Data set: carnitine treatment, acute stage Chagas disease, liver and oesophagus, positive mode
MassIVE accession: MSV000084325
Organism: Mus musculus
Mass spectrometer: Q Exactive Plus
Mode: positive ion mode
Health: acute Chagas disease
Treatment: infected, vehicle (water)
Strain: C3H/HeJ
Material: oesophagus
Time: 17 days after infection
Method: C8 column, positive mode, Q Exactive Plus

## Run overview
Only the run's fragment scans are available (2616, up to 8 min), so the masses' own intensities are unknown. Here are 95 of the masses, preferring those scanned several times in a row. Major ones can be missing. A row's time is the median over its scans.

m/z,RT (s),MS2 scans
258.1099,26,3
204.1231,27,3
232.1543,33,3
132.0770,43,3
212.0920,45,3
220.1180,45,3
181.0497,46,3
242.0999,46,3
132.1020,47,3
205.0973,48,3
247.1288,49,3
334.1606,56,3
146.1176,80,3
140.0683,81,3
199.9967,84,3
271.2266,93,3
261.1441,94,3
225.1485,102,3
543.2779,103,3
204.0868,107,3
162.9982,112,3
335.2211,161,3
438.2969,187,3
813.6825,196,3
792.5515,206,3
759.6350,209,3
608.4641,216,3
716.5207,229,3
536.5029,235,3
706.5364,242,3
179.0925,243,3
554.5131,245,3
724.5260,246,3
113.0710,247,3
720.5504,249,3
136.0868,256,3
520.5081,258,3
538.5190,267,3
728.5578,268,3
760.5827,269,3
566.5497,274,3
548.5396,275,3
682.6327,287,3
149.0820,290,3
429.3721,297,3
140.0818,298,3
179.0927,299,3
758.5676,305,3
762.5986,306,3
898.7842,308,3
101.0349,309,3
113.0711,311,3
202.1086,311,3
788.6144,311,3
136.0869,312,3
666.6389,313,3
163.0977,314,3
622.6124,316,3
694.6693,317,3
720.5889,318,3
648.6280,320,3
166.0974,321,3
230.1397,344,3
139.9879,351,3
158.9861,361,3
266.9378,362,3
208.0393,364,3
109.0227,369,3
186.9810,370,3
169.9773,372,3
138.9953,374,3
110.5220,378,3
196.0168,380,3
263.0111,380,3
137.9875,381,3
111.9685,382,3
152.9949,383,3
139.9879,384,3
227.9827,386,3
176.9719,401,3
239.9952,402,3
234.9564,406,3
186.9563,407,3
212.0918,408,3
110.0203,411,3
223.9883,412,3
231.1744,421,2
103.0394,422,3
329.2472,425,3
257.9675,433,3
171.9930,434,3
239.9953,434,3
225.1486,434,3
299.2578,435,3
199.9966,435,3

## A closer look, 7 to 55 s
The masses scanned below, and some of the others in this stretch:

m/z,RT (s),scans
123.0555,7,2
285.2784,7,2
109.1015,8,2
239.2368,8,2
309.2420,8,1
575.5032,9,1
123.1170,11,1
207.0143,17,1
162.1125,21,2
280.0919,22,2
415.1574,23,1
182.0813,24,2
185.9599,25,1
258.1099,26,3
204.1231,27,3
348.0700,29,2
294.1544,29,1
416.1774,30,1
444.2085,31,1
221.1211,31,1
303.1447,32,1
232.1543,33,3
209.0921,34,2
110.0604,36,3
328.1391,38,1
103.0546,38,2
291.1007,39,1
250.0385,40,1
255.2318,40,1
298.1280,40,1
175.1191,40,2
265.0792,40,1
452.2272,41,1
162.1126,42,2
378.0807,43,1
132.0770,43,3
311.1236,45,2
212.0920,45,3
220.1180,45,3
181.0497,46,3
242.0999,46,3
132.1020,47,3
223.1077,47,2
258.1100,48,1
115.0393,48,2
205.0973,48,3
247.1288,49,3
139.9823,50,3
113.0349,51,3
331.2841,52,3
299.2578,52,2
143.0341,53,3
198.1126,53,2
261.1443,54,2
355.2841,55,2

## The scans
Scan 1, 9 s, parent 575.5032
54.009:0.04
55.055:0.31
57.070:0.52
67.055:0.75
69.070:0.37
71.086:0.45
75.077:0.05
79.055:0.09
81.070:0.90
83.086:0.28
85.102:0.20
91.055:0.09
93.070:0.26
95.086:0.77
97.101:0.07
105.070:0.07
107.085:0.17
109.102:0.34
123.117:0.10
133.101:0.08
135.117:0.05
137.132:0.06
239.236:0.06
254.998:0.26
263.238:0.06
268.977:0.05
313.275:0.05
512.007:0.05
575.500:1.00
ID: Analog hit: DG 34:1 | [M+H-H2O]+ | delta -2.0157 | -H2. That gives C37H67O4+. The scaffold is a hypothesis.
Peak formulas, by exact mass:
55.055 = C4H7+
57.070 = C4H9+
67.055 = C5H7+
69.070 = C5H9+
71.086 = C5H11+
79.055 = C6H7+
81.070 = C6H9+
83.086 = C6H11+
85.102 = C6H13+
91.055 = C7H7+
93.070 = C7H9+
95.086 = C7H11+
97.101 = C7H13+
105.070 = C8H9+
107.085 = C8H11+
109.102 = C8H13+
123.117 = C9H15+
133.101 = C10H13+
135.117 = C10H15+
137.132 = C10H17+
263.238 = C18H31O+
575.500 = C37H67O4+ (precursor)

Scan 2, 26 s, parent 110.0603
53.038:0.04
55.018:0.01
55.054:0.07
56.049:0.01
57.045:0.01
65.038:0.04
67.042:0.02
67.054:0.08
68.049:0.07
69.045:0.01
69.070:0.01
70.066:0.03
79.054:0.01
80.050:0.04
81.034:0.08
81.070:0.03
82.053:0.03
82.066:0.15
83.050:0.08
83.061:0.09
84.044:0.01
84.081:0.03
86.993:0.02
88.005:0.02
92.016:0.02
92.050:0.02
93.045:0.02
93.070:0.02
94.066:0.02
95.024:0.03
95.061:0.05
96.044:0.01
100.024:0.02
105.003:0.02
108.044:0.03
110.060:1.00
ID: Ion formula C6H8NO+; adduct and structure open.
Peak formulas, by exact mass:
53.038 = C4H5+ loss of C2H3NO
55.018 = C3H3O+ loss of C3H5N
55.054 = C4H7+ loss of C2HNO
56.049 = C3H6N+ loss of C3H2O
65.038 = C5H5+ loss of CH3NO
67.054 = C5H7+ loss of HNCO
68.049 = C4H6N+ loss of C2H2O
80.050 = C5H6N+ loss of CH2O
81.034 = C5H5O+ loss of CH3N
82.066 = C5H8N+ loss of CO
83.050 = C5H7O+ loss of HCN
84.044 = C4H6NO+ loss of C2H2
92.050 = C6H6N+ loss of H2O
96.044 = C5H6NO+ loss of CH2
110.060 = C6H8NO+ (precursor)

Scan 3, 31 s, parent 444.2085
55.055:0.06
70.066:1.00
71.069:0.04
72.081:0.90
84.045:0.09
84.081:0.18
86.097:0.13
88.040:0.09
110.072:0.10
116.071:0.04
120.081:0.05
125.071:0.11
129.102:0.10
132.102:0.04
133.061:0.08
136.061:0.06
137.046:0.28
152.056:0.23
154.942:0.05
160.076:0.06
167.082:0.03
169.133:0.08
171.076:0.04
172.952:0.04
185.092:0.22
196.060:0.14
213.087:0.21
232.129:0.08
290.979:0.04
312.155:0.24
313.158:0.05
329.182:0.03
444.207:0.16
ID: Ion C18H30N5O8+, likely [M+H]+ of C18H29N5O8; structure open. Class: Polypeptides.
Structure candidates for C18H29N5O8 [M+H]+, most likely first:
18% CC(C)C(NC(=O)C1CCCN1C(=O)C(N)CC(=O)O)C(=O)NC(CC(N)=O)C(=O)O (in silico)
82% not listed
Peak formulas, by exact mass:
55.055 = C4H7+
70.066 = C4H8N+
72.081 = C4H10N+
84.045 = C4H6NO+
84.081 = C5H10N+
86.097 = C5H12N+
88.040 = C3H6NO2+
110.072 = C5H8N3+
120.081 = C8H10N+
125.071 = C6H9N2O+
129.102 = C6H13N2O+
132.102 = C6H14NO2+
133.061 = C4H9N2O3+
160.076 = C10H10NO+
169.133 = C9H17N2O+
171.076 = C7H11N2O3+
185.092 = C8H13N2O3+
196.060 = C9H10NO4+
213.087 = C9H13N2O4+
232.129 = C9H18N3O4+
312.155 = C14H22N3O5+ loss of C4H8N2O3
444.207 = C18H30N5O8+ (precursor)

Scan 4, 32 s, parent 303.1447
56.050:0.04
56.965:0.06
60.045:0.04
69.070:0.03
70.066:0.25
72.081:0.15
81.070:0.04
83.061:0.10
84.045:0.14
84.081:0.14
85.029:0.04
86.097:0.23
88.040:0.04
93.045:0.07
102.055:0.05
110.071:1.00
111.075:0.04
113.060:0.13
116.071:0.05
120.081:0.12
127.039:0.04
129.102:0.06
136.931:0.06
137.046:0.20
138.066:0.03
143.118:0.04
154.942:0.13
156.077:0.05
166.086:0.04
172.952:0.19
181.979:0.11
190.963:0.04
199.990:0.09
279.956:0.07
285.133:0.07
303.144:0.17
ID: Ion C15H19N4O3+, likely [M+H]+ of C15H18N4O3; structure open. Class: Carboxylic acids and derivatives.
Structure candidates for C15H18N4O3 [M+H]+, most likely first:
26% Histidinyl-Phenylalanine, NC(Cc1cnc[nH]1)C(=O)NC(Cc1ccccc1)C(=O)O
74% not listed
Peak formulas, by exact mass:
56.050 = C3H6N+
60.045 = C2H6NO+
70.066 = C4H8N+
72.081 = C4H10N+
83.061 = C4H7N2+
84.045 = C4H6NO+
84.081 = C5H10N+
85.029 = C4H5O2+
86.097 = C5H12N+
88.040 = C3H6NO2+
93.045 = C5H5N2+
102.055 = C4H8NO2+
110.071 = C5H8N3+ loss of C10H11NO3
113.060 = C6H9O2+ loss of C9H10N4O
116.071 = C5H10NO2+ loss of C10H9N3O
120.081 = C8H10N+ loss of C7H9N3O3
129.102 = C6H13N2O+ loss of C9H6N2O2
137.046 = C5H5N4O+ loss of C10H14O2
156.077 = C6H10N3O2+ loss of C9H9NO
166.086 = C9H12NO2+ loss of C6H7N3O
303.144 = C15H19N4O3+ (precursor)

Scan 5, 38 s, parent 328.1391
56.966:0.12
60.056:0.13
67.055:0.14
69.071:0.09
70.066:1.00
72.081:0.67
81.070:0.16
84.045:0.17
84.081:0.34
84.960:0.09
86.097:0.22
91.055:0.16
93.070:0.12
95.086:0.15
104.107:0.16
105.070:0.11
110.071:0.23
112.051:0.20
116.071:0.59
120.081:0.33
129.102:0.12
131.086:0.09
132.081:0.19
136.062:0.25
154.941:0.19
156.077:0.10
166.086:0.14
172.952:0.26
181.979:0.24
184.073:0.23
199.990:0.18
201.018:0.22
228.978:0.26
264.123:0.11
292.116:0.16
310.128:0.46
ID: Tentative composition C15H22NO7+.
Peak formulas, by exact mass:
67.055 = C5H7+
69.071 = C5H9+
70.066 = C4H8N+
72.081 = C4H10N+
81.070 = C6H9+
84.045 = C4H6NO+
84.081 = C5H10N+
86.097 = C5H12N+
91.055 = C7H7+
93.070 = C7H9+
95.086 = C7H11+
104.107 = C5H14NO+
105.070 = C8H9+
116.071 = C5H10NO2+
120.081 = C8H10N+
131.086 = C10H11+ loss of C5H11NO7
132.081 = C9H10N+ loss of C6H12O7
166.086 = C9H12NO2+ loss of C6H10O5
264.123 = C14H18NO4+ loss of CH2O2 + H2O
310.128 = C15H20NO6+ loss of H2O

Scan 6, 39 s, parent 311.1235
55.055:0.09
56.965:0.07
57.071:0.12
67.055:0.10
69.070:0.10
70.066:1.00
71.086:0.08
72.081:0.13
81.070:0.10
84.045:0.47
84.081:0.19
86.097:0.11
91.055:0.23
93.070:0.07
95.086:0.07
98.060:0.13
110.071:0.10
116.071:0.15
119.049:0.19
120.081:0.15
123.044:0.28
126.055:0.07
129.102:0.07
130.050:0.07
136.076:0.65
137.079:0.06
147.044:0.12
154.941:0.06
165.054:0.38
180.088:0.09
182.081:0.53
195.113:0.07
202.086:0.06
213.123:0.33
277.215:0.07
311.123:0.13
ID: Tentative composition C14H19N2O6+.
Structure candidates for C14H18N2O6 [M+H]+, most likely first:
25% Glutamyltyrosine, NC(CCC(=O)NC(Cc1ccc(O)cc1)C(=O)O)C(=O)O
6% alpha-Glutamyl-Tyrosine, NC(CCC(=O)O)C(=O)NC(Cc1ccc(O)cc1)C(=O)O
69% not listed
Peak formulas, by exact mass:
55.055 = C4H7+
57.071 = C4H9+
67.055 = C5H7+
69.070 = C5H9+
70.066 = C4H8N+
71.086 = C5H11+
72.081 = C4H10N+
81.070 = C6H9+
84.045 = C4H6NO+
84.081 = C5H10N+
86.097 = C5H12N+
91.055 = C7H7+
93.070 = C7H9+
95.086 = C7H11+
98.060 = C5H8NO+
116.071 = C5H10NO2+ loss of C9H9NO4
119.049 = C8H7O+ loss of C6H12N2O5
120.081 = C8H10N+ loss of C6H9NO6
123.044 = C7H7O2+ loss of C7H12N2O4
126.055 = C6H8NO2+ loss of C8H11NO4
129.102 = C6H13N2O+ loss of C8H6O5
130.050 = C5H8NO3+ loss of C9H11NO3
136.076 = C8H10NO+ loss of C6H9NO5
147.044 = C9H7O2+ loss of C5H12N2O4
165.054 = C9H9O3+ loss of C5H10N2O3
180.088 = C6H14NO5+ loss of C8H5NO
182.081 = C9H12NO3+ loss of C5H7NO3
195.113 = C10H15N2O2+ loss of C4H4O4
202.086 = C12H12NO2+ loss of C2H7NO4
213.123 = C10H17N2O3+ loss of C4H2O3
311.123 = C14H19N2O6+ (precursor)

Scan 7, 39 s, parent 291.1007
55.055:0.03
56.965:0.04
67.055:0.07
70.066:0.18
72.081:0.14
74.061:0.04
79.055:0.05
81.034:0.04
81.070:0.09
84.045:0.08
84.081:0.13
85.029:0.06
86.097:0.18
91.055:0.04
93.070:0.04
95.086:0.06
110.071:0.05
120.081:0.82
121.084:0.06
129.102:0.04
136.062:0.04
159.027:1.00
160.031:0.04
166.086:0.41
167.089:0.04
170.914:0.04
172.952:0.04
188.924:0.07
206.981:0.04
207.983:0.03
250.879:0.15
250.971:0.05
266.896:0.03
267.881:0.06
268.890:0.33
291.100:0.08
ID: Low-mass fragments fit 120.081 C8H10N+, 110.071 C5H8N3+, 95.086 C7H11+, 86.097 C5H12N+, 85.029 C4H5O2+, 84.081 C5H10N+, 84.045 C4H6NO+, 81.070 C6H9+, 72.081 C4H10N+, 70.066 C4H8N+, 67.055 C5H7+. Possible markers: 120.081 (phenylalanine immonium), 86.097 (leucine or isoleucine immonium), 70.066 (proline immonium).

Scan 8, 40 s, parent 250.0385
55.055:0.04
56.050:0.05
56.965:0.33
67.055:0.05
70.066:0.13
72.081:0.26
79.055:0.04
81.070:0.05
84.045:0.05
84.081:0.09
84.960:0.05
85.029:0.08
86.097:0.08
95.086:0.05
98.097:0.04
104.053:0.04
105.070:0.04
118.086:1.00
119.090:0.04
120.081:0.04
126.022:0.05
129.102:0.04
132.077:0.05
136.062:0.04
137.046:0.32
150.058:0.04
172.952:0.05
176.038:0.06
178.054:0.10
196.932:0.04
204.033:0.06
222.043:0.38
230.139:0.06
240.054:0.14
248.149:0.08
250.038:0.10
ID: Precursor loses CO to 222.043. Low-mass fragments fit 85.029 C4H5O2+, 84.081 C5H10N+, 84.045 C4H6NO+, 81.070 C6H9+, 72.081 C4H10N+, 70.066 C4H8N+.

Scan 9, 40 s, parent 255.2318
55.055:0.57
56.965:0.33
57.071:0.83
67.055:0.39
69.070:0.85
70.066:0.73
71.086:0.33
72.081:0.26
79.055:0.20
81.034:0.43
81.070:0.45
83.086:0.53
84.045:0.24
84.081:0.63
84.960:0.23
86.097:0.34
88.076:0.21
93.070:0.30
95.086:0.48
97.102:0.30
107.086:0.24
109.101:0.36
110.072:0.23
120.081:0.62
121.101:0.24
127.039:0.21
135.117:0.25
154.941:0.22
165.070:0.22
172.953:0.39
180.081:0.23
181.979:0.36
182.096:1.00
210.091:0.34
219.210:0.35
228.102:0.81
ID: Precursor loses 2 H2O to 219.210. Low-mass fragments fit 109.101 C8H13+, 97.102 C7H13+, 95.086 C7H11+, 83.086 C6H11+, 81.070 C6H9+, 71.086 C5H11+, 69.070 C5H9+, 67.055 C5H7+, 57.071 C4H9+, 55.055 C4H7+.

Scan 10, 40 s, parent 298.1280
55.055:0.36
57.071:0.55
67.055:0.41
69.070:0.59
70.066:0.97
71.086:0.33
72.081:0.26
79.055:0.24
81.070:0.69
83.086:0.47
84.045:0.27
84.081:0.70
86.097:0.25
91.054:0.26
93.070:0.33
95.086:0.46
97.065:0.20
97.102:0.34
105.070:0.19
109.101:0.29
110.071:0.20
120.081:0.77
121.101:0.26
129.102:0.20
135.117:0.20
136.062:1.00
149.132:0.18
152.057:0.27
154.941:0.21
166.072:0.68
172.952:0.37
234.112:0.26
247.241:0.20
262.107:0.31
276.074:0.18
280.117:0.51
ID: Ion C14H20NO6+, likely [M+H]+ of C14H19NO6; structure open. A better scan would help confirm this.
Peak formulas, by exact mass:
55.055 = C4H7+
57.071 = C4H9+
67.055 = C5H7+
69.070 = C5H9+
70.066 = C4H8N+
71.086 = C5H11+
72.081 = C4H10N+
79.055 = C6H7+
81.070 = C6H9+
83.086 = C6H11+
84.045 = C4H6NO+
84.081 = C5H10N+
86.097 = C5H12N+
91.054 = C7H7+
93.070 = C7H9+
95.086 = C7H11+
97.065 = C6H9O+
97.102 = C7H13+
105.070 = C8H9+ loss of C6H11NO6
109.101 = C8H13+ loss of C6H7NO6
120.081 = C8H10N+ loss of C6H10O6
121.101 = C9H13+ loss of C5H7NO6
135.117 = C10H15+ loss of C4H5NO6
149.132 = C11H17+ loss of C3H3NO6
234.112 = C13H16NO3+ loss of CH2O2 + H2O
262.107 = C14H16NO4+ loss of 2 H2O
280.117 = C14H18NO5+ loss of H2O

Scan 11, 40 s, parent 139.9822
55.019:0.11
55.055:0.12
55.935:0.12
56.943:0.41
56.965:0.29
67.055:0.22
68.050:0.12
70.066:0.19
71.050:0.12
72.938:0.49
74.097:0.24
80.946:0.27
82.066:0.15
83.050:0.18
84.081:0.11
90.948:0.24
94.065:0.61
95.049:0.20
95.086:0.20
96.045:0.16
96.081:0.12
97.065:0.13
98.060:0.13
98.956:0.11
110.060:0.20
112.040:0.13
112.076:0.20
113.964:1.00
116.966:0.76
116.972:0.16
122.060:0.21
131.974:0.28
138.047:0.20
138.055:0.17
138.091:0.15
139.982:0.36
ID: Reads as inorganic or metal-containing ion. A better scan would help confirm this.

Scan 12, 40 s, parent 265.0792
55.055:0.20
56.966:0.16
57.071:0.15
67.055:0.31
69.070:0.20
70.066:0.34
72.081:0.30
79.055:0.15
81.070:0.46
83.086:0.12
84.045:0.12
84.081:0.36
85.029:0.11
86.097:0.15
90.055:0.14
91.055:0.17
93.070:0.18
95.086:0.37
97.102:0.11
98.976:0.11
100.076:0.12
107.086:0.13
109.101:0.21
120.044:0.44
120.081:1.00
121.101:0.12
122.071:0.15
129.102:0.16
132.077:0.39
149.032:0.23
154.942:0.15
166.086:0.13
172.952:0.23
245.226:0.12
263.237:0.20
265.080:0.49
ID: Tentative composition C10H14N2NaO5+. The call may need more than this one scan.
Structure candidates for C10H14N2O5 [M+Na]+, most likely first:
28% Thymidine, Cc1cn(C2CC(O)C(CO)O2)c(=O)[nH]c1=O
72% not listed
Peak formulas, by exact mass:
55.055 = C4H7+
57.071 = C4H9+
67.055 = C5H7+ loss of C5H7N2NaO5
69.070 = C5H9+ loss of C5H5N2NaO5
70.066 = C4H8N+ loss of C6H6NNaO5
72.081 = C4H10N+ loss of C6H4NNaO5
79.055 = C6H7+ loss of C4H7N2NaO5
81.070 = C6H9+ loss of C4H5N2NaO5
83.086 = C6H11+ loss of C4H3N2NaO5
84.045 = C4H6NO+ loss of C6H8NNaO4
84.081 = C5H10N+ loss of C5H4NNaO5
85.029 = C4H5O2+ loss of C6H9N2NaO3
86.097 = C5H12N+ loss of C5H2NNaO5
90.055 = C3H8NO2+ loss of C7H6NNaO3
91.055 = C7H7+ loss of C3H7N2NaO5
93.070 = C7H9+ loss of C3H5N2NaO5
95.086 = C7H11+ loss of C3H3N2NaO5
97.102 = C7H13+ loss of C3HN2NaO5
100.076 = C5H10NO+ loss of C5H4NNaO4
107.086 = C8H11+ loss of C2H3N2NaO5
109.101 = C8H13+ loss of C2HN2NaO5
120.044 = C7H6NO+ loss of C3H8NNaO4
120.081 = C8H10N+ loss of C2H4NNaO5
121.101 = C9H13+ loss of CHN2NaO5
129.102 = C6H13N2O+ loss of C4HNaO4
149.032 = C5H6N2NaO2+ loss of C5H8O3
166.086 = C9H12NO2+ loss of CH2NNaO3
265.080 = C10H14N2NaO5+ (precursor)

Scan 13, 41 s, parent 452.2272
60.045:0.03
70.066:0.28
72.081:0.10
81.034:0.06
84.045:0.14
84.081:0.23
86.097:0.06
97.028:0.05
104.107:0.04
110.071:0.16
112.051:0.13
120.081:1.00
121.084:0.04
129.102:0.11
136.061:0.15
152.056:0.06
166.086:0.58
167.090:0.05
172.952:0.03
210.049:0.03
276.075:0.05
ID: Low-mass fragments fit 120.081 C8H10N+, 112.051 C4H6N3O+, 110.071 C5H8N3+, 97.028 C5H5O2+, 86.097 C5H12N+, 84.081 C5H10N+, 84.045 C4H6NO+, 81.034 C5H5O+, 72.081 C4H10N+, 70.066 C4H8N+. Possible markers: 120.081 (phenylalanine immonium), 110.071 (histidine immonium), 84.081 (lysine or pipecolate immonium).

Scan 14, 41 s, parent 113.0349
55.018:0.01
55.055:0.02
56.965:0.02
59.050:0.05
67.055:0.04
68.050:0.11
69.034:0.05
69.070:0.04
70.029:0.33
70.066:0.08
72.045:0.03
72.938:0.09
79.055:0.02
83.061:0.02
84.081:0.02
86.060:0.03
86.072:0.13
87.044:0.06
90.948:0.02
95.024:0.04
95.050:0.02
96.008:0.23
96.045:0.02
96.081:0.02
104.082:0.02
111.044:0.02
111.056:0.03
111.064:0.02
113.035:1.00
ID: [M+H]+ of C4H4N2O2; best candidate, uncertain: Uracil, O=c1cc[nH]c(=O)[nH]1.

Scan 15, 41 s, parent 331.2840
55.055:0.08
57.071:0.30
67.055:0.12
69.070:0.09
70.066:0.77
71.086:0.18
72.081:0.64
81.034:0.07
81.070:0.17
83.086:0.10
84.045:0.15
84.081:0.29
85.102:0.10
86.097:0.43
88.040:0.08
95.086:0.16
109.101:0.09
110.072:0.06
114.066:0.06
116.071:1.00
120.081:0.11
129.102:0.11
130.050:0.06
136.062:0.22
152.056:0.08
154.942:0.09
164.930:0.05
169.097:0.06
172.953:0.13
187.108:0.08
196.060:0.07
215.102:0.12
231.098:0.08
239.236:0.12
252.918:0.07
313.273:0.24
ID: Low-mass fragments fit 130.050 C5H8NO3+, 120.081 C8H10N+, 116.071 C5H10NO2+, 114.066 C4H8N3O+, 109.101 C8H13+, 95.086 C7H11+, 88.040 C3H6NO2+, 86.097 C5H12N+, 85.102 C6H13+, 84.081 C5H10N+, 84.045 C4H6NO+, 83.086 C6H11+, 81.070 C6H9+, 81.034 C5H5O+, 72.081 C4H10N+, 71.086 C5H11+, 70.066 C4H8N+, 69.070 C5H9+, 67.055 C5H7+, 57.071 C4H9+, 55.055 C4H7+. Possible markers: 86.097 (leucine or isoleucine immonium), 84.081 (lysine or pipecolate immonium), 70.066 (proline immonium).

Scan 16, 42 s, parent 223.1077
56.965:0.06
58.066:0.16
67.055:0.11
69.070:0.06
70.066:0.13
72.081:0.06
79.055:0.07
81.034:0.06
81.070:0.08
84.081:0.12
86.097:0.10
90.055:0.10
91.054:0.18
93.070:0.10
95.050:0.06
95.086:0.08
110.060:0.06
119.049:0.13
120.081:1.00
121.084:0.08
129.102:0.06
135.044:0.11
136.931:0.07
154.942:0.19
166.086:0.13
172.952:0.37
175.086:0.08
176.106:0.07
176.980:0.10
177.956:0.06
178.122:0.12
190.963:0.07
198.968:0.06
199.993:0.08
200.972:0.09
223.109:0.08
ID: Tentatively Glycyl-phenylalanine, NCC(=O)NC(Cc1ccccc1)C(=O)O or a related isomer (C11H14N2O3, [M+H]+). Class: Carboxylic acids and derivatives.
Peak formulas, by exact mass:
58.066 = C3H8N+ loss of C8H7NO3
67.055 = C5H7+ loss of C6H8N2O3
69.070 = C5H9+ loss of C6H6N2O3
70.066 = C4H8N+ loss of C7H7NO3
72.081 = C4H10N+ loss of C7H5NO3
79.055 = C6H7+ loss of C5H8N2O3
81.034 = C5H5O+ loss of C6H10N2O2
81.070 = C6H9+ loss of C5H6N2O3
84.081 = C5H10N+ loss of C6H5NO3
86.097 = C5H12N+ loss of C6H3NO3
90.055 = C3H8NO2+ loss of C8H7NO
91.054 = C7H7+ loss of C4H8N2O3
93.070 = C7H9+ loss of C4H6N2O3
95.050 = C6H7O+ loss of C5H8N2O2
95.086 = C7H11+ loss of C4H4N2O3
110.060 = C6H8NO+ loss of C5H7NO2
119.049 = C8H7O+ loss of C3H8N2O2
120.081 = C8H10N+ loss of C3H5NO3
135.044 = C8H7O2+ loss of C3H8N2O
166.086 = C9H12NO2+ loss of C2H3NO
175.086 = C10H11N2O+ loss of CH4O2
223.109 = C11H15N2O3+ (precursor)

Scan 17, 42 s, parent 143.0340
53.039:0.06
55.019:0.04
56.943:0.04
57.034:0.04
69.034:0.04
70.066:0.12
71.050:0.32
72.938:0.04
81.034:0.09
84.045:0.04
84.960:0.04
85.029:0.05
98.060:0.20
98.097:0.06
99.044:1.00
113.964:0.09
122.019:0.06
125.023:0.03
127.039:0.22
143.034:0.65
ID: Precursor loses CO2 to 99.044. Low-mass fragments fit 99.044 C5H7O2+, 85.029 C4H5O2+, 81.034 C5H5O+, 71.050 C4H7O+, 53.039 C4H5+.

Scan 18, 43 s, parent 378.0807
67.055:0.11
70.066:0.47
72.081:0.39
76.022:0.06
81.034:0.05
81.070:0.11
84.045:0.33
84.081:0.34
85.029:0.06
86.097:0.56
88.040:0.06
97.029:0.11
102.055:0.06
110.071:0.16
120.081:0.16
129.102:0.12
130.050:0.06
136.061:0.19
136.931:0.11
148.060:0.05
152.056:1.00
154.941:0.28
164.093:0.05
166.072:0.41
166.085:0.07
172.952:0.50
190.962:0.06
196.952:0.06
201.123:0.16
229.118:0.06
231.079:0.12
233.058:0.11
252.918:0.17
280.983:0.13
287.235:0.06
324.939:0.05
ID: Tentative composition C11H17N5O8P+.
Structure candidates for C11H16N5O8P [M+H]+, most likely first:
8% COP(=O)(O)OCC1OC(n2cnc3c(=O)[nH]c(N)nc32)C(O)C1O
4% COP(=O)(O)OC1C(CO)OC(n2cnc3c(=O)[nH]c(N)nc32)C1O
88% not listed
Peak formulas, by exact mass:
67.055 = C5H7+
70.066 = C4H8N+
72.081 = C4H10N+
81.034 = C5H5O+
81.070 = C6H9+
84.045 = C4H6NO+
84.081 = C5H10N+
85.029 = C4H5O2+
86.097 = C5H12N+
88.040 = C3H6NO2+
97.029 = C5H5O2+
102.055 = C4H8NO2+
110.071 = C5H8N3+
120.081 = C8H10N+
129.102 = C6H13N2O+
130.050 = C5H8NO3+
148.060 = C5H10NO4+
172.952 = C4NO5P+•
201.123 = C9H17N2O3+ loss of C2N3O5P
229.118 = C10H17N2O4+ loss of CN3O4P

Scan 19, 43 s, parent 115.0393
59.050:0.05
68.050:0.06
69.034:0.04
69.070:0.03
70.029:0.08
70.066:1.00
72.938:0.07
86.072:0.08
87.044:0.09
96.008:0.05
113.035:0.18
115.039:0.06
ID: Low-mass fragments fit 87.044 C4H7O2+, 70.029 C3H4NO+.

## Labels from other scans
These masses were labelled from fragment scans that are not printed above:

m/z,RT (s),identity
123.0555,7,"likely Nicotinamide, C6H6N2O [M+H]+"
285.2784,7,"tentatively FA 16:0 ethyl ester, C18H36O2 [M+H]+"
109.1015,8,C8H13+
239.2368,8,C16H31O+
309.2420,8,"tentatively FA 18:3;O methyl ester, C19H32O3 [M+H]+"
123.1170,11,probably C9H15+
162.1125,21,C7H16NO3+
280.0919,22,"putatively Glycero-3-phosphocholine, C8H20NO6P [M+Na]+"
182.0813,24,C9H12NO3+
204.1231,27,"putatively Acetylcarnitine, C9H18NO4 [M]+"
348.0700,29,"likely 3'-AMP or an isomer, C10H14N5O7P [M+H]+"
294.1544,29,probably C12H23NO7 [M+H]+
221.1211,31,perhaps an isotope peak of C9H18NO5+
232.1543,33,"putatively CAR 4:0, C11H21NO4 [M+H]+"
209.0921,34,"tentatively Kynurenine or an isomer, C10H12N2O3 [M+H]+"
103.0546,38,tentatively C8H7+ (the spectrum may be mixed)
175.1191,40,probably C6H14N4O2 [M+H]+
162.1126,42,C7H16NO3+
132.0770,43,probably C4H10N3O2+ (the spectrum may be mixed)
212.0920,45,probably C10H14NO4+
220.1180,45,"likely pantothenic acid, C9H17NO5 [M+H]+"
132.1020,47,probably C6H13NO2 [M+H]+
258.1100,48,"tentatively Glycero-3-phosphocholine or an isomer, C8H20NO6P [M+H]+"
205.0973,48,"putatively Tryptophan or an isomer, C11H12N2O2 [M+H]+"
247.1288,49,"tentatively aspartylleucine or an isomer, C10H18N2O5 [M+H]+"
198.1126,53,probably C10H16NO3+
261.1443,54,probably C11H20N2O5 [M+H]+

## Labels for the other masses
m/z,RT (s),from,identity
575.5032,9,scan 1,C37H67O4+
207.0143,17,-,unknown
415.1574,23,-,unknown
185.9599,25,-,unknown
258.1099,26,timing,probably [M+H]+ of the molecule that gives 280.0919 (putatively Glycero-3-phosphocholine)
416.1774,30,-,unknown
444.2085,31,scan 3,probably C18H29N5O8 [M+H]+
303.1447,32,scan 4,probably C15H18N4O3 [M+H]+
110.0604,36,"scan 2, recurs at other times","C6H8NO+ (perhaps background, or a peak's tail)"
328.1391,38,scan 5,tentatively C15H22NO7+
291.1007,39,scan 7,unknown
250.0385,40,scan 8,unknown
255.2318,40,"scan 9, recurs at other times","unknown (perhaps background, or a peak's tail)"
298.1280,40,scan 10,probably C14H19NO6 [M+H]+
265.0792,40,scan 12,tentatively C10H14N2NaO5+
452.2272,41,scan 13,unknown
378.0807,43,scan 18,tentatively C11H17N5O8P+
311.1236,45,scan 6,tentatively C14H19N2O6+
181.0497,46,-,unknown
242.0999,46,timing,probably [M+Na]+ of the molecule that gives 220.1180 (likely pantothenic acid)
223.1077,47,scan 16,"tentatively Glycyl-phenylalanine or an isomer, C11H14N2O3 [M+H]+"
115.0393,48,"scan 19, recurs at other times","unknown (perhaps background, or a peak's tail)"
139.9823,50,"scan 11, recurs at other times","probably an inorganic or metal-containing ion (perhaps background, or a peak's tail)"
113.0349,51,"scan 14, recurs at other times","tentatively Uracil, C4H4N2O2 [M+H]+ (perhaps background, or a peak's tail)"
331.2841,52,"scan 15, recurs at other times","unknown (perhaps background, or a peak's tail)"
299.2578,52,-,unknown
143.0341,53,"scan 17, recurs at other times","unknown (perhaps background, or a peak's tail)"
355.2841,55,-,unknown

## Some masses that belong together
- At 22 s, 2 masses probably come from one molecule, putatively Glycero-3-phosphocholine (C8H20NO6P): 280.0919 [M+Na]+ and 258.1099 [M+H]+.
- At 45 s, 2 masses probably come from one molecule, likely pantothenic acid (C9H17NO5): 220.1180 [M+H]+ and 242.0999 [M+Na]+.